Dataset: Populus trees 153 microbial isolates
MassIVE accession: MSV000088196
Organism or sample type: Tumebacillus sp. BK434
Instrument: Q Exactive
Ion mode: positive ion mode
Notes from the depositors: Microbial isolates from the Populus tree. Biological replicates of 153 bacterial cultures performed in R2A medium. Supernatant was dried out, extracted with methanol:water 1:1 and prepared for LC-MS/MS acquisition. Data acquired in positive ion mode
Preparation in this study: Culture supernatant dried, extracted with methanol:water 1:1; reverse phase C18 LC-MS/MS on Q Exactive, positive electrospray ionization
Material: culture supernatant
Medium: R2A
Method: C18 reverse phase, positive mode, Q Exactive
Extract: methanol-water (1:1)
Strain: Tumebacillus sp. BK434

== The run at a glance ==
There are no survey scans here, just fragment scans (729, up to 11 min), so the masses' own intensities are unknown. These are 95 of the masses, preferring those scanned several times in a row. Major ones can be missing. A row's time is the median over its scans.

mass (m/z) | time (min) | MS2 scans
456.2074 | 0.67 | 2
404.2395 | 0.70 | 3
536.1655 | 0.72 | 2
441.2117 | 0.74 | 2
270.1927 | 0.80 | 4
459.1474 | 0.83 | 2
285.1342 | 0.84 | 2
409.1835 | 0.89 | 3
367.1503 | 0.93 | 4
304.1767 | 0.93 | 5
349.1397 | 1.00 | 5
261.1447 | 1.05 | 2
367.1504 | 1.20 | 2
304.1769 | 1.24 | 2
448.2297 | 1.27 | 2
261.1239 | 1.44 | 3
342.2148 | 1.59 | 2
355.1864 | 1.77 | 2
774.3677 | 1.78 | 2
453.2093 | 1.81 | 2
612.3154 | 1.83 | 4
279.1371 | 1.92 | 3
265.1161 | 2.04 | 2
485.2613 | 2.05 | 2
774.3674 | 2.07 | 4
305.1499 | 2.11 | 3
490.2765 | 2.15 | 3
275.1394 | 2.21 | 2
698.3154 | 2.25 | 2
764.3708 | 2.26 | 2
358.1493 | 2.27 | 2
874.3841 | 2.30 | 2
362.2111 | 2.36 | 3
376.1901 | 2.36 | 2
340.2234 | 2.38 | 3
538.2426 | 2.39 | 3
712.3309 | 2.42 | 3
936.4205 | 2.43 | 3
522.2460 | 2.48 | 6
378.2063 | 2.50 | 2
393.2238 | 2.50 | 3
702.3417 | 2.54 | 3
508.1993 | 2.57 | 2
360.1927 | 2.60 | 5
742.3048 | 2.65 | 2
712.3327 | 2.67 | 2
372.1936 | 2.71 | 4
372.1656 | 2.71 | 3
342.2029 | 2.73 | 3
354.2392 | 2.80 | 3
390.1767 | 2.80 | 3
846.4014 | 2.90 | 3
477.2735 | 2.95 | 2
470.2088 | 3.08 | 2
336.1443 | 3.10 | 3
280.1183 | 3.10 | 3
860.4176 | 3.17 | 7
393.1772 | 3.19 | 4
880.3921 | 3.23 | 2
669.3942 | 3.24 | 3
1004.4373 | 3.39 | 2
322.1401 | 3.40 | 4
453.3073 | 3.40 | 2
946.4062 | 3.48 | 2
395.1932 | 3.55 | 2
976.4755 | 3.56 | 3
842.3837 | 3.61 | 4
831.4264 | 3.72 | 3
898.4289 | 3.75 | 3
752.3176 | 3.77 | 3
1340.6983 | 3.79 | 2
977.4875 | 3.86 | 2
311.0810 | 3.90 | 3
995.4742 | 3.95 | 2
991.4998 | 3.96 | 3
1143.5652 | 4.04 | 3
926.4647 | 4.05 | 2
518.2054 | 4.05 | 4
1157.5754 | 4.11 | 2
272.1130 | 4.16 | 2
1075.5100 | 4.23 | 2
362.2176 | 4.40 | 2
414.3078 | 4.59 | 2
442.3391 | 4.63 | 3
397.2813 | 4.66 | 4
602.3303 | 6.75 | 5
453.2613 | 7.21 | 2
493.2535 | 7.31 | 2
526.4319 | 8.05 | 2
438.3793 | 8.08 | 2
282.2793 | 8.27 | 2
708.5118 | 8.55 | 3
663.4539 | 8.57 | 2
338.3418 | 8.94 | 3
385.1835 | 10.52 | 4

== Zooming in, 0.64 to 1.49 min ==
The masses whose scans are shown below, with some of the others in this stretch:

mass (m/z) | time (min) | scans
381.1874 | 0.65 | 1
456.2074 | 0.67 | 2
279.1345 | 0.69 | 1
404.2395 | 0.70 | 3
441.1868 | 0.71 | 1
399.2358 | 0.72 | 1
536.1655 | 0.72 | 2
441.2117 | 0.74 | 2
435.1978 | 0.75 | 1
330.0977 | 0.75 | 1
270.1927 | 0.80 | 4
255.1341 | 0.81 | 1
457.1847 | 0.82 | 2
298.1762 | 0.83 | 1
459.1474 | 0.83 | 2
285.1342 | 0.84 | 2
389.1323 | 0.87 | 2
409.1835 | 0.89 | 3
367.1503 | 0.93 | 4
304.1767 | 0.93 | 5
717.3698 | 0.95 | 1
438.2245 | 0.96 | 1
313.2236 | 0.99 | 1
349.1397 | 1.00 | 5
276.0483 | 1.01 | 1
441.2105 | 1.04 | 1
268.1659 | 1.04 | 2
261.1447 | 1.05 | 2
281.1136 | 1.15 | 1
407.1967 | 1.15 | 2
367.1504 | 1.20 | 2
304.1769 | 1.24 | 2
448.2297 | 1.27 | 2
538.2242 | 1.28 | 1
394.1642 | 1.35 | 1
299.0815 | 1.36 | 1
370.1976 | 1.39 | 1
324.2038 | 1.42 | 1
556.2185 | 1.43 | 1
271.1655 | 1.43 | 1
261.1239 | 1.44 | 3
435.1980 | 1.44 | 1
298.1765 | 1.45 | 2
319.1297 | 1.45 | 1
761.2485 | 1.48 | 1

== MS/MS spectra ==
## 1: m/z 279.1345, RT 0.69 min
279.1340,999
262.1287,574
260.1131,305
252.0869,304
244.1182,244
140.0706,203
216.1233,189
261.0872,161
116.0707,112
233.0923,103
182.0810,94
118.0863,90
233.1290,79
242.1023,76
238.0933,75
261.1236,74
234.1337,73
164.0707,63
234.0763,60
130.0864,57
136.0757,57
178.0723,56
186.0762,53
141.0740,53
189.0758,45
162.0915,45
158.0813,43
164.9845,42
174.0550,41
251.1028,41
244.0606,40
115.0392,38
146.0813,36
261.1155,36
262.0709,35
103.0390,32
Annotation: C14H19N2O4+; most likely C14H18N2O4 as [M+H]+. No structure assigned.

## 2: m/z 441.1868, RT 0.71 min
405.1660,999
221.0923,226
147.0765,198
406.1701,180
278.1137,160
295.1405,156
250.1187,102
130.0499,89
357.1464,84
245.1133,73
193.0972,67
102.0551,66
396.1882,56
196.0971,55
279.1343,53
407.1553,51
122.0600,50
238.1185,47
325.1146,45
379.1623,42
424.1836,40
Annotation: C20H29N2O9+; most likely C20H28N2O9 as [M+H]+. No structure assigned. This scan alone may not settle the call. (p = 0.87).
Peak assignments: m/z 102.0551 C4H8NO2+; m/z 122.0600 C7H8NO+; m/z 130.0499 C5H8NO3+; m/z 147.0765 C5H11N2O3+; m/z 193.0972 C10H13N2O2+; m/z 196.0971 C10H14NO3+; m/z 221.0923 C11H13N2O3+; m/z 245.1133 C10H17N2O5+ loss of C10H12O4; m/z 279.1343 C14H19N2O4+ loss of C6H10O5; m/z 405.1660 C20H25N2O7+ loss of 2 H2O

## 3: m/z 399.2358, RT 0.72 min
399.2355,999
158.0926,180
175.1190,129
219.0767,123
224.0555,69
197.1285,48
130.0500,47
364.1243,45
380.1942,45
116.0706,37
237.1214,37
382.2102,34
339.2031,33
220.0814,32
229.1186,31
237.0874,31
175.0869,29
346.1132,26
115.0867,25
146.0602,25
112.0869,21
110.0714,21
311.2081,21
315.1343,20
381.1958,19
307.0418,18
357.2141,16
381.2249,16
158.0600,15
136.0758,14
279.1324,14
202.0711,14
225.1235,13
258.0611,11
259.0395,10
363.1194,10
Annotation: Tentatively CC(C)CC(NC(=O)C1CCC(=O)N1)C(=O)NC(CCCN=C(N)N)C(=O)O or a related isomer (C17H30N6O5, [M+H]+). (p = 0.50).
Candidates for C17H30N6O5 [M+H]+, with the chance of each: CC(C)CC(NC(=O)C1CCC(=O)N1)C(=O)NC(CCCN=C(N)N)C(=O)O, p=0.14; none of these, p=0.86
Peak assignments: m/z 110.0714 C5H8N3+; m/z 112.0869 C5H10N3+; m/z 115.0867 C5H11N2O+; m/z 116.0706 C5H10NO2+; m/z 130.0500 C5H8NO3+; m/z 136.0758 C8H10NO+; m/z 146.0602 C9H8NO+; m/z 158.0600 C10H8NO+; m/z 158.0926 C6H12N3O2+; m/z 175.0869 C10H11N2O+; m/z 175.1190 C6H15N4O2+; m/z 197.1285 C10H17N2O2+; m/z 202.0711 C8H12NO5+ loss of C9H19N5; m/z 219.0767 C11H11N2O3+; m/z 224.0555 C10H10NO5+ loss of C7H21N5; m/z 225.1235 C11H17N2O3+ loss of C6H14N4O2; m/z 229.1186 C10H17N2O4+ loss of C7H14N4O; m/z 237.0874 C11H13N2O4+ loss of C6H18N4O; m/z 237.1214 C10H15N5O2+•; m/z 311.2081 C15H27N4O3+ loss of C2H4N2O2; m/z 339.2031 C16H27N4O4+ loss of CH4N2O; m/z 357.2141 C16H29N4O5+ loss of CH2N2; m/z 381.2249 C17H29N6O4+ loss of H2O; m/z 382.2102 C17H28N5O5+ loss of NH3; m/z 399.2355 C17H31N6O5+ precursor

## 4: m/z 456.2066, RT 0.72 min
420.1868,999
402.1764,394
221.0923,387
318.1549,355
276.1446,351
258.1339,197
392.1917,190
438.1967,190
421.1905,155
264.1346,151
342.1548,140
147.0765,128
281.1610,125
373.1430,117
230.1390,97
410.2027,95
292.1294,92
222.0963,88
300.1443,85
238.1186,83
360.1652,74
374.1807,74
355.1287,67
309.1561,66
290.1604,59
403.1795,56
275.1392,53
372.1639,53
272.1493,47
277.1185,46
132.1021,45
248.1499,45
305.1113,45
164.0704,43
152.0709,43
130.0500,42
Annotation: C18H34NO12+; most likely C18H33NO12 as [M+H]+. No structure assigned. (p = 0.78).
Candidates for C18H33NO12 [M+H]+, with the chance of each: CC(C)CC(NCC1(O)OCC(O)C(OC2OC(CO)C(O)C(O)C2O)C1O)C(=O)O, p=0.08; CCC(C)C(C(=O)O)N(CC1(O)OCC(O)C(O)C1O)CC1(O)OCC(O)C(O)C1O (in silico), p=0.04; none of these, p=0.88
Peak assignments: m/z 130.0500 C5H8NO3+; m/z 132.1021 C6H14NO2+; m/z 152.0709 C8H10NO2+; m/z 164.0704 C9H10NO2+; m/z 230.1390 C11H20NO4+; m/z 248.1499 C11H22NO5+; m/z 258.1339 C12H20NO5+ loss of C6H14O7; m/z 272.1493 C13H22NO5+ loss of C5H12O7; m/z 276.1446 C12H22NO6+ loss of C6H12O6; m/z 290.1604 C13H24NO6+ loss of C5H10O6; m/z 318.1549 C14H24NO7+ loss of C4H10O5; m/z 342.1548 C16H24NO7+; m/z 360.1652 C16H26NO8+; m/z 374.1807 C17H28NO8+; m/z 392.1917 C17H30NO9+ loss of CH2O2 + H2O; m/z 402.1764 C18H28NO9+ loss of 3 H2O; m/z 410.2027 C17H32NO10+ loss of CH2O2; m/z 420.1868 C18H30NO10+ loss of 2 H2O; m/z 438.1967 C18H32NO11+ loss of H2O

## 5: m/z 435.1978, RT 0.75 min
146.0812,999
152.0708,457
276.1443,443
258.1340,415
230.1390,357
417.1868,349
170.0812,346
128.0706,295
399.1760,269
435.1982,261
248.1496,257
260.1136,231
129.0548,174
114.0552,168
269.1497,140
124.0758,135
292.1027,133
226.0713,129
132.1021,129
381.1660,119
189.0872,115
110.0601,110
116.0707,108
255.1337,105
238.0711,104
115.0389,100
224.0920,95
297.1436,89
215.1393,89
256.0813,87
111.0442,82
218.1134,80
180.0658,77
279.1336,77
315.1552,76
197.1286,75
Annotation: C18H31N2O10+; most likely C18H30N2O10 as [M+H]+. No structure assigned. This scan alone may not settle the call. (p = 0.78).
Peak assignments: m/z 110.0601 C6H8NO+; m/z 111.0442 C6H7O2+; m/z 114.0552 C5H8NO2+; m/z 115.0389 C5H7O3+; m/z 116.0707 C5H10NO2+; m/z 124.0758 C7H10NO+; m/z 128.0706 C6H10NO2+; m/z 129.0548 C6H9O3+; m/z 132.1021 C6H14NO2+; m/z 146.0812 C6H12NO3+; m/z 152.0708 C8H10NO2+; m/z 170.0812 C8H12NO3+; m/z 180.0658 C9H10NO3+; m/z 189.0872 C7H13N2O4+; m/z 197.1286 C10H17N2O2+; m/z 215.1393 C10H19N2O3+; m/z 224.0920 C11H14NO4+; m/z 226.0713 C10H12NO5+; m/z 230.1390 C11H20NO4+; m/z 238.0711 C11H12NO5+; m/z 248.1496 C11H22NO5+ loss of C7H9NO5; m/z 255.1337 C12H19N2O4+ loss of C6H12O6; m/z 256.0813 C11H14NO6+ loss of C7H17NO4; m/z 258.1340 C12H20NO5+ loss of C6H11NO5; m/z 260.1136 C11H18NO6+ loss of C7H13NO4; m/z 269.1497 C13H21N2O4+ loss of C5H10O6; m/z 276.1443 C12H22NO6+ loss of C6H9NO4; m/z 292.1027 C11H18NO8+ loss of C7H13NO2; m/z 297.1436 C14H21N2O5+ loss of C4H10O5; m/z 315.1552 C14H23N2O6+ loss of C4H8O4; m/z 381.1660 C18H25N2O7+ loss of 3 H2O; m/z 399.1760 C18H27N2O8+ loss of 2 H2O; m/z 417.1868 C18H29N2O9+ loss of H2O; m/z 435.1982 C18H31N2O10+ precursor

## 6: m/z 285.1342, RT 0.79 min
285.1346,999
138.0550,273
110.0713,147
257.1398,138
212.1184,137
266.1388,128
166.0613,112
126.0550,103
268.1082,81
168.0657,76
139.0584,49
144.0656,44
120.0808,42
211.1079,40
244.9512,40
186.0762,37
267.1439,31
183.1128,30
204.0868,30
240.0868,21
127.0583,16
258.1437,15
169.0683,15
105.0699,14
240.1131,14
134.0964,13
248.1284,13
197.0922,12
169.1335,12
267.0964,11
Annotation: Tentatively CYCLO(-HIS-PHE), O=C1NC(Cc2cnc[nH]2)C(=O)NC1Cc1ccccc1 or a related isomer (C15H16N4O2, [M+H]+). (p = 0.55). Class: Carboxylic acids and derivatives. This scan alone may not settle the call.
Peak assignments: m/z 105.0699 C8H9+ loss of C7H8N4O2; m/z 110.0713 C5H8N3+ loss of C10H9NO2; m/z 120.0808 C8H10N+ loss of C7H7N3O2; m/z 126.0550 C6H8NO2+ loss of C9H9N3; m/z 134.0964 C9H12N+ loss of C6H5N3O2; m/z 138.0550 C7H8NO2+ loss of C8H9N3; m/z 166.0613 C7H8N3O2+ loss of C8H9N; m/z 212.1184 C13H14N3+ loss of C2H3NO2; m/z 240.1131 C14H14N3O+ loss of CH3NO; m/z 257.1398 C14H17N4O+ loss of CO; m/z 268.1082 C15H14N3O2+ loss of NH3; m/z 285.1346 C15H17N4O2+ precursor

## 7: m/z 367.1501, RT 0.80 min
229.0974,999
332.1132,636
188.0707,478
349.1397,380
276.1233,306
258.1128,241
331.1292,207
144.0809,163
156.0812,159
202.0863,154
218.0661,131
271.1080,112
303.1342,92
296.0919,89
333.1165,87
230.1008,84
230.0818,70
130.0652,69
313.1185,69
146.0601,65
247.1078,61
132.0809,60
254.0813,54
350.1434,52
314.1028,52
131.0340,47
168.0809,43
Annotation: [M+H]+ of C17H22N2O7; probably 1-beta-D-Glucopyranosyl-L-tryptophan, NC(Cc1cn(C2OC(CO)C(O)C(O)C2O)c2ccccc12)C(=O)O or a near isomer. (p = 0.84).
Peak assignments: m/z 130.0652 C9H8N+; m/z 131.0340 C5H7O4+; m/z 132.0809 C9H10N+; m/z 144.0809 C10H10N+; m/z 146.0601 C9H8NO+; m/z 156.0812 C11H10N+; m/z 168.0809 C12H10N+ loss of C5H13NO7; m/z 188.0707 C11H10NO2+ loss of C6H13NO5; m/z 202.0863 C12H12NO2+ loss of C5H11NO5; m/z 218.0661 C8H12NO6+ loss of C9H11NO; m/z 229.0974 C13H13N2O2+ loss of C4H10O5; m/z 230.0818 C13H12NO3+ loss of C4H11NO4; m/z 247.1078 C13H15N2O3+ loss of C4H8O4; m/z 254.0813 C15H12NO3+; m/z 258.1128 C15H16NO3+ loss of C2H7NO4; m/z 271.1080 C15H15N2O3+; m/z 276.1233 C15H18NO4+ loss of C2H5NO3; m/z 296.0919 C17H14NO4+; m/z 303.1342 C16H19N2O4+ loss of CH2O2 + H2O; m/z 313.1185 C17H17N2O4+ loss of 3 H2O; m/z 314.1028 C17H16NO5+ loss of 2 H2O + NH3; m/z 331.1292 C17H19N2O5+ loss of 2 H2O; m/z 332.1132 C17H18NO6+ loss of H2O + NH3; m/z 349.1397 C17H21N2O6+ loss of H2O

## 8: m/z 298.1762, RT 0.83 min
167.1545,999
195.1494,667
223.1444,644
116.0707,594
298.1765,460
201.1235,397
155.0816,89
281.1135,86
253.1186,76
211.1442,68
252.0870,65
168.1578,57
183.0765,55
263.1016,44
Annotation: Ion formula probably C14H24N3O4+. (p = 0.52).
Peak assignments: m/z 116.0707 C5H10NO2+ loss of C9H14N2O2; m/z 155.0816 C7H11N2O2+ loss of C7H13NO2; m/z 167.1545 C10H19N2+ loss of C4H5NO4; m/z 183.0765 C8H11N2O3+ loss of C6H13NO; m/z 195.1494 C11H19N2O+ loss of C3H5NO3; m/z 201.1235 C9H17N2O3+ loss of C5H7NO; m/z 211.1442 C11H19N2O2+ loss of C3H5NO2; m/z 223.1444 C12H19N2O2+ loss of C2H5NO2; m/z 253.1186 C12H17N2O4+ loss of C2H7N; m/z 298.1765 C14H24N3O4+ precursor

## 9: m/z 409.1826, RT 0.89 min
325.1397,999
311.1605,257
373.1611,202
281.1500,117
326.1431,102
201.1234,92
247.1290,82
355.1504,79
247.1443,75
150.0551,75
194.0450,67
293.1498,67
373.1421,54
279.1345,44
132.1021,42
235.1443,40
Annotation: C16H29N2O10+; most likely C16H28N2O10 as [M+H]+. No structure assigned. (p = 0.75).
Peak assignments: m/z 132.1021 C6H14NO2+; m/z 150.0551 C8H8NO2+; m/z 194.0450 C9H8NO4+; m/z 201.1234 C9H17N2O3+; m/z 235.1443 C13H19N2O2+; m/z 247.1290 C10H19N2O5+ loss of C6H10O5; m/z 247.1443 C14H19N2O2+; m/z 279.1345 C14H19N2O4+; m/z 281.1500 C14H21N2O4+; m/z 293.1498 C15H21N2O4+; m/z 311.1605 C15H23N2O5+; m/z 325.1397 C15H21N2O6+; m/z 355.1504 C16H23N2O7+ loss of 3 H2O; m/z 373.1611 C16H25N2O8+ loss of 2 H2O

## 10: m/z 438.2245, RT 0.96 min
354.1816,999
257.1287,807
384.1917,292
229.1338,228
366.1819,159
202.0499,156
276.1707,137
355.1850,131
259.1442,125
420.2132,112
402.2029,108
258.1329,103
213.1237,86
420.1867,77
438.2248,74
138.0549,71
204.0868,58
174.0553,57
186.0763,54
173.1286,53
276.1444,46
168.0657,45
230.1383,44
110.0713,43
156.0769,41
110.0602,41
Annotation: C21H32N3O7+; most likely C21H31N3O7 as [M+H]+. No structure assigned. (p = 0.74).
Peak assignments: m/z 110.0602 C6H8NO+; m/z 110.0713 C5H8N3+; m/z 138.0549 C7H8NO2+; m/z 156.0769 C6H10N3O2+; m/z 168.0657 C8H10NO3+; m/z 173.1286 C8H17N2O2+; m/z 174.0553 C10H8NO2+; m/z 186.0763 C8H12NO4+; m/z 202.0499 C11H8NO3+; m/z 204.0868 C8H14NO5+; m/z 213.1237 C10H17N2O3+; m/z 229.1338 C14H17N2O+; m/z 257.1287 C15H17N2O2+ loss of C6H15NO5; m/z 259.1442 C15H19N2O2+ loss of C6H13NO5; m/z 276.1444 C12H22NO6+ loss of C9H10N2O; m/z 276.1707 C15H22N3O2+ loss of C6H10O5; m/z 354.1816 C20H24N3O3+; m/z 366.1819 C21H24N3O3+; m/z 384.1917 C21H26N3O4+ loss of 3 H2O; m/z 402.2029 C21H28N3O5+ loss of 2 H2O; m/z 420.2132 C21H30N3O6+ loss of H2O; m/z 438.2248 C21H32N3O7+ precursor

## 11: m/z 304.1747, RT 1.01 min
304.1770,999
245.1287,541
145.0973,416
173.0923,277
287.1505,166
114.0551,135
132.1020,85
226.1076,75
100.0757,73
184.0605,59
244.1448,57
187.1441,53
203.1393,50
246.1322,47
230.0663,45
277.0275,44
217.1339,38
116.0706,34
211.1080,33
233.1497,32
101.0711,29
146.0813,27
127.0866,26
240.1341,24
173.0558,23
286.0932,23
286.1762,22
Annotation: Ion formula probably C14H26NO6+. May be an in-source fragment.

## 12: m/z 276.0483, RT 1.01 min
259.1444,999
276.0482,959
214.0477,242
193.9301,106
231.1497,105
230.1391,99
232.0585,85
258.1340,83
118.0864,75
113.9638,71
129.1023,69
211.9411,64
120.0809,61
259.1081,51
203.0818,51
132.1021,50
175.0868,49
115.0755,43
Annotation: By mass alone: 120.0809 C8H10N+, 118.0864 C5H12NO2+. No formula scored well. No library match.

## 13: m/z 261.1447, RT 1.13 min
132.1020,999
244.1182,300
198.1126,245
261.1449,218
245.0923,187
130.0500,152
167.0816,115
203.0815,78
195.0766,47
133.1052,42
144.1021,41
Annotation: [M+H]+ of C11H20N2O5; probably gamma-Glutamylleucine, CC(C)CC(NC(=O)CCC(N)C(=O)O)C(=O)O or a near isomer. (p = 0.72). Class: Carboxylic acids and derivatives.
Candidates for C11H20N2O5 [M+H]+, with the chance of each: gamma-Glutamylleucine, CC(C)CC(NC(=O)CCC(N)C(=O)O)C(=O)O, p=0.28; gamma-Glu-Ile, CCC(C)C(NC(=O)CCC(N)C(=O)O)C(=O)O, p=0.09; none of these, p=0.63
Peak assignments: m/z 130.0500 C5H8NO3+ loss of C6H13NO2; m/z 132.1020 C6H14NO2+ loss of C5H7NO3; m/z 144.1021 C7H14NO2+ loss of C4H7NO3; m/z 167.0816 C8H11N2O2+; m/z 195.0766 C9H11N2O3+; m/z 198.1126 C10H16NO3+ loss of CH5NO2; m/z 244.1182 C11H18NO5+ loss of NH3; m/z 261.1449 C11H21N2O5+ precursor

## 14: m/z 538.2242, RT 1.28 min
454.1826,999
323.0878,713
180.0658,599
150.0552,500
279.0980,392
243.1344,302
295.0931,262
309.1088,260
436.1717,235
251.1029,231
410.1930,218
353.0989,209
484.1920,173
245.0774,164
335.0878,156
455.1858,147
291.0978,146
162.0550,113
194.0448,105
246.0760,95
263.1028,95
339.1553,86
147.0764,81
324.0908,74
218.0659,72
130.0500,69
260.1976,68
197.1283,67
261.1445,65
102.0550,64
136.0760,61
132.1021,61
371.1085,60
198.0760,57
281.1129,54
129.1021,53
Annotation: Precursor loses 3 H2O to 484.1920. By mass alone: 147.0764 C5H11N2O3+, 136.0760 C8H10NO+, 132.1021 C6H14NO2+, 130.0500 C5H8NO3+, 129.1021 C6H13N2O+, 102.0550 C4H8NO2+. No formula scored well. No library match.

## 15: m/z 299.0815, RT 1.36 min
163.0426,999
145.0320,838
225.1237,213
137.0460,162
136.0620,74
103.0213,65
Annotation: Tentatively 5'-Methylthioinosine, CSCC1OC(n2cnc3c(=O)[nH]cnc32)C(O)C1O or a related isomer (C11H14N4O4S, [M+H]+). (p = 0.65).
Candidates for C11H14N4O4S [M+H]+, with the chance of each: 5'-Methylthioinosine, CSCC1OC(n2cnc3c(=O)[nH]cnc32)C(O)C1O, p=0.26; CSC1OC(Cn2cnc3c(=O)[nH]cnc32)C(O)C1O, p=0.04; CSC1C(O)C(CO)OC1n1cnc2c(=O)[nH]cnc21, p=0.03; none of these, p=0.67
Peak assignments: m/z 103.0213 C4H7OS+ loss of C7H8N4O3; m/z 137.0460 C5H5N4O+ loss of C6H10O3S; m/z 145.0320 C6H9O2S+ loss of C5H6N4O2; m/z 163.0426 C6H11O3S+ loss of C5H4N4O

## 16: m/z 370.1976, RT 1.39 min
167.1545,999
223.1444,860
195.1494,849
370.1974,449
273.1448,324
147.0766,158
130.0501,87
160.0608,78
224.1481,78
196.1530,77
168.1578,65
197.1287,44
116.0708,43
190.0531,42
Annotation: C17H28N3O6+; most likely C17H27N3O6 as [M+H]+. No structure assigned. (p = 0.89).
Peak assignments: m/z 116.0708 C5H10NO2+; m/z 130.0501 C5H8NO3+; m/z 147.0766 C5H11N2O3+; m/z 160.0608 C6H10NO4+; m/z 167.1545 C10H19N2+; m/z 195.1494 C11H19N2O+ loss of C6H9NO5; m/z 197.1287 C10H17N2O2+ loss of C7H11NO4; m/z 223.1444 C12H19N2O2+ loss of C5H9NO4; m/z 273.1448 C12H21N2O5+ loss of C5H7NO; m/z 370.1974 C17H28N3O6+ precursor

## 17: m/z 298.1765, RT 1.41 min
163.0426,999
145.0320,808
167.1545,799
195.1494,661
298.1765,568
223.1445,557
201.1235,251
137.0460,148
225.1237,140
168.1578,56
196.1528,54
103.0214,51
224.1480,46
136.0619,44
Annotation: Ion formula probably C14H24N3O4+. (p = 0.52).
Peak assignments: m/z 167.1545 C10H19N2+ loss of C4H5NO4; m/z 195.1494 C11H19N2O+ loss of C3H5NO3; m/z 201.1235 C9H17N2O3+ loss of C5H7NO; m/z 223.1445 C12H19N2O2+ loss of C2H5NO2; m/z 225.1237 C11H17N2O3+ loss of C3H7NO; m/z 298.1765 C14H24N3O4+ precursor

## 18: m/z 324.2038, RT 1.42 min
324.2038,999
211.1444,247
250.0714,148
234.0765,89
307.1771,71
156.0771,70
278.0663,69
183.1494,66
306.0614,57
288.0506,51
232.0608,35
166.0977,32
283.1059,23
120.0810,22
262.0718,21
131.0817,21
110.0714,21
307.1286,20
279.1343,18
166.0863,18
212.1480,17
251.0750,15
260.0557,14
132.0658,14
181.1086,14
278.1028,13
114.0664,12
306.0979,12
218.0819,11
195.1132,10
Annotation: Precursor loses NH3 to 307.1771. By mass alone: 166.0977 C8H12N3O+, 156.0771 C6H10N3O2+, 132.0658 C5H10NO3+, 131.0817 C5H11N2O2+, 120.0810 C8H10N+, 110.0714 C5H8N3+. No formula scored well. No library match.

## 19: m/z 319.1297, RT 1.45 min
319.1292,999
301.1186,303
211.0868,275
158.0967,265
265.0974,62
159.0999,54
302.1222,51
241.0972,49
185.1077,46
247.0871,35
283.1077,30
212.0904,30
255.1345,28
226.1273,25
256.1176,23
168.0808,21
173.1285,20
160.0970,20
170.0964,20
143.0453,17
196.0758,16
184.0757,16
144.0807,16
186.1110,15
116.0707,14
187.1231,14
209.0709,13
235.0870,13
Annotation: Ion formula probably C16H19N2O5+. (p = 0.65).
Peak assignments: m/z 116.0707 C5H10NO2+; m/z 143.0453 C5H7N2O3+ loss of C11H12O2; m/z 144.0807 C10H10N+ loss of C6H9NO5; m/z 158.0967 C11H12N+ loss of C5H7NO5; m/z 160.0970 C7H14NO3+ loss of C9H5NO2; m/z 168.0808 C12H10N+ loss of C4H9NO5; m/z 170.0964 C12H12N+ loss of C4H7NO5; m/z 184.0757 C12H10NO+ loss of C4H9NO4; m/z 185.1077 C12H13N2+ loss of C4H6O5; m/z 187.1231 C12H15N2+ loss of C4H4O5; m/z 196.0758 C13H10NO+ loss of C3H9NO4; m/z 209.0709 C13H9N2O+; m/z 211.0868 C13H11N2O+ loss of C3H8O4; m/z 235.0870 C15H11N2O+; m/z 241.0972 C14H13N2O2+ loss of C2H6O3; m/z 247.0871 C16H11N2O+; m/z 265.0974 C16H13N2O2+ loss of 3 H2O; m/z 283.1077 C16H15N2O3+ loss of 2 H2O; m/z 301.1186 C16H17N2O4+ loss of H2O; m/z 319.1292 C16H19N2O5+ precursor

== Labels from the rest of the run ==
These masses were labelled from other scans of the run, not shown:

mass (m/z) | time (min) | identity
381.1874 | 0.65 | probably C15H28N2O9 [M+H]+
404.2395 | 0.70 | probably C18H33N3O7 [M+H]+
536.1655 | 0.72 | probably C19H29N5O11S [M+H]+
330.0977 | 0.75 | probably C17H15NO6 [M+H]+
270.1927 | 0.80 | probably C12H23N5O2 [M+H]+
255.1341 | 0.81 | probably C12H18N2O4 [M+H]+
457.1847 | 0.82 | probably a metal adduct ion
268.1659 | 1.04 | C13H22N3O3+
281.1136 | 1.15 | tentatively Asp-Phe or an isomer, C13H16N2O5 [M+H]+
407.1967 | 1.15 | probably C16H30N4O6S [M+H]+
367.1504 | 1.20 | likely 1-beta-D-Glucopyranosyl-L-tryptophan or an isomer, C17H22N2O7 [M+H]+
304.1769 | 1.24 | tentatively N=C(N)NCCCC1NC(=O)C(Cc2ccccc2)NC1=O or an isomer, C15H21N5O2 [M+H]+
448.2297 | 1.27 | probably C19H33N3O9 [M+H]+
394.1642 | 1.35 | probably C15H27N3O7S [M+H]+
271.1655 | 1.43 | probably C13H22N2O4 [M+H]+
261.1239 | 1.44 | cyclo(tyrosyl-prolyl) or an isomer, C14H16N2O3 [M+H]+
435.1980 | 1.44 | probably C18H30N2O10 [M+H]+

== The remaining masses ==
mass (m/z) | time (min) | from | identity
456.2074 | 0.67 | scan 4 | probably C18H33NO12 [M+H]+
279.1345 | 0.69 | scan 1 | probably C14H18N2O4 [M+H]+
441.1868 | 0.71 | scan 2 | probably C20H28N2O9 [M+H]+
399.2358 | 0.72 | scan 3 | tentatively CC(C)CC(NC(=O)C1CCC(=O)N1)C(=O)NC(CCCN=C(N)N)C(=O)O or an isomer, C17H30N6O5 [M+H]+
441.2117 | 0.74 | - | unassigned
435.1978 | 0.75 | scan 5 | probably C18H30N2O10 [M+H]+
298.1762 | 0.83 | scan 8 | tentatively C14H24N3O4+
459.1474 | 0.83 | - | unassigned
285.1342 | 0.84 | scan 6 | tentatively CYCLO(-HIS-PHE) or an isomer, C15H16N4O2 [M+H]+
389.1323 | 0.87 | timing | probably [M+Na]+ of the molecule that gives 367.1503 (likely 1-beta-D-Glucopyranosyl-L-tryptophan or an isomer)
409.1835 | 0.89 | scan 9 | probably C16H28N2O10 [M+H]+
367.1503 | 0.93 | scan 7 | likely 1-beta-D-Glucopyranosyl-L-tryptophan or an isomer, C17H22N2O7 [M+H]+
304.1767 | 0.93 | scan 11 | tentatively C14H26NO6+
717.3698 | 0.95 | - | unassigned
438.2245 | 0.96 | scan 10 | probably C21H31N3O7 [M+H]+
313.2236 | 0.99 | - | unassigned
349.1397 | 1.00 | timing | probably [M+H-H2O]+ of the molecule that gives 367.1503 (likely 1-beta-D-Glucopyranosyl-L-tryptophan or an isomer)
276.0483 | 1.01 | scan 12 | unassigned
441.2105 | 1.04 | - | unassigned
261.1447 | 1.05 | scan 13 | likely gamma-Glutamylleucine or an isomer, C11H20N2O5 [M+H]+
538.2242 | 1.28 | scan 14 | unassigned
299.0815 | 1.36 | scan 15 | tentatively 5'-Methylthioinosine or an isomer, C11H14N4O4S [M+H]+
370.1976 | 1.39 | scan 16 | probably C17H27N3O6 [M+H]+
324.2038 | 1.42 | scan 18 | unassigned
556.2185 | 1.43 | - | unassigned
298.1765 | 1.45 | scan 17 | tentatively C14H24N3O4+
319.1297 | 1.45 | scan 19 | tentatively C16H19N2O5+
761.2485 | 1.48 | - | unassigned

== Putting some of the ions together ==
- At 0.93 min, 3 masses probably come from one molecule, likely 1-beta-D-Glucopyranosyl-L-tryptophan or an isomer (C17H22N2O7): 367.1503 [M+H]+, 389.1323 [M+Na]+ and 349.1397 [M+H-H2O]+.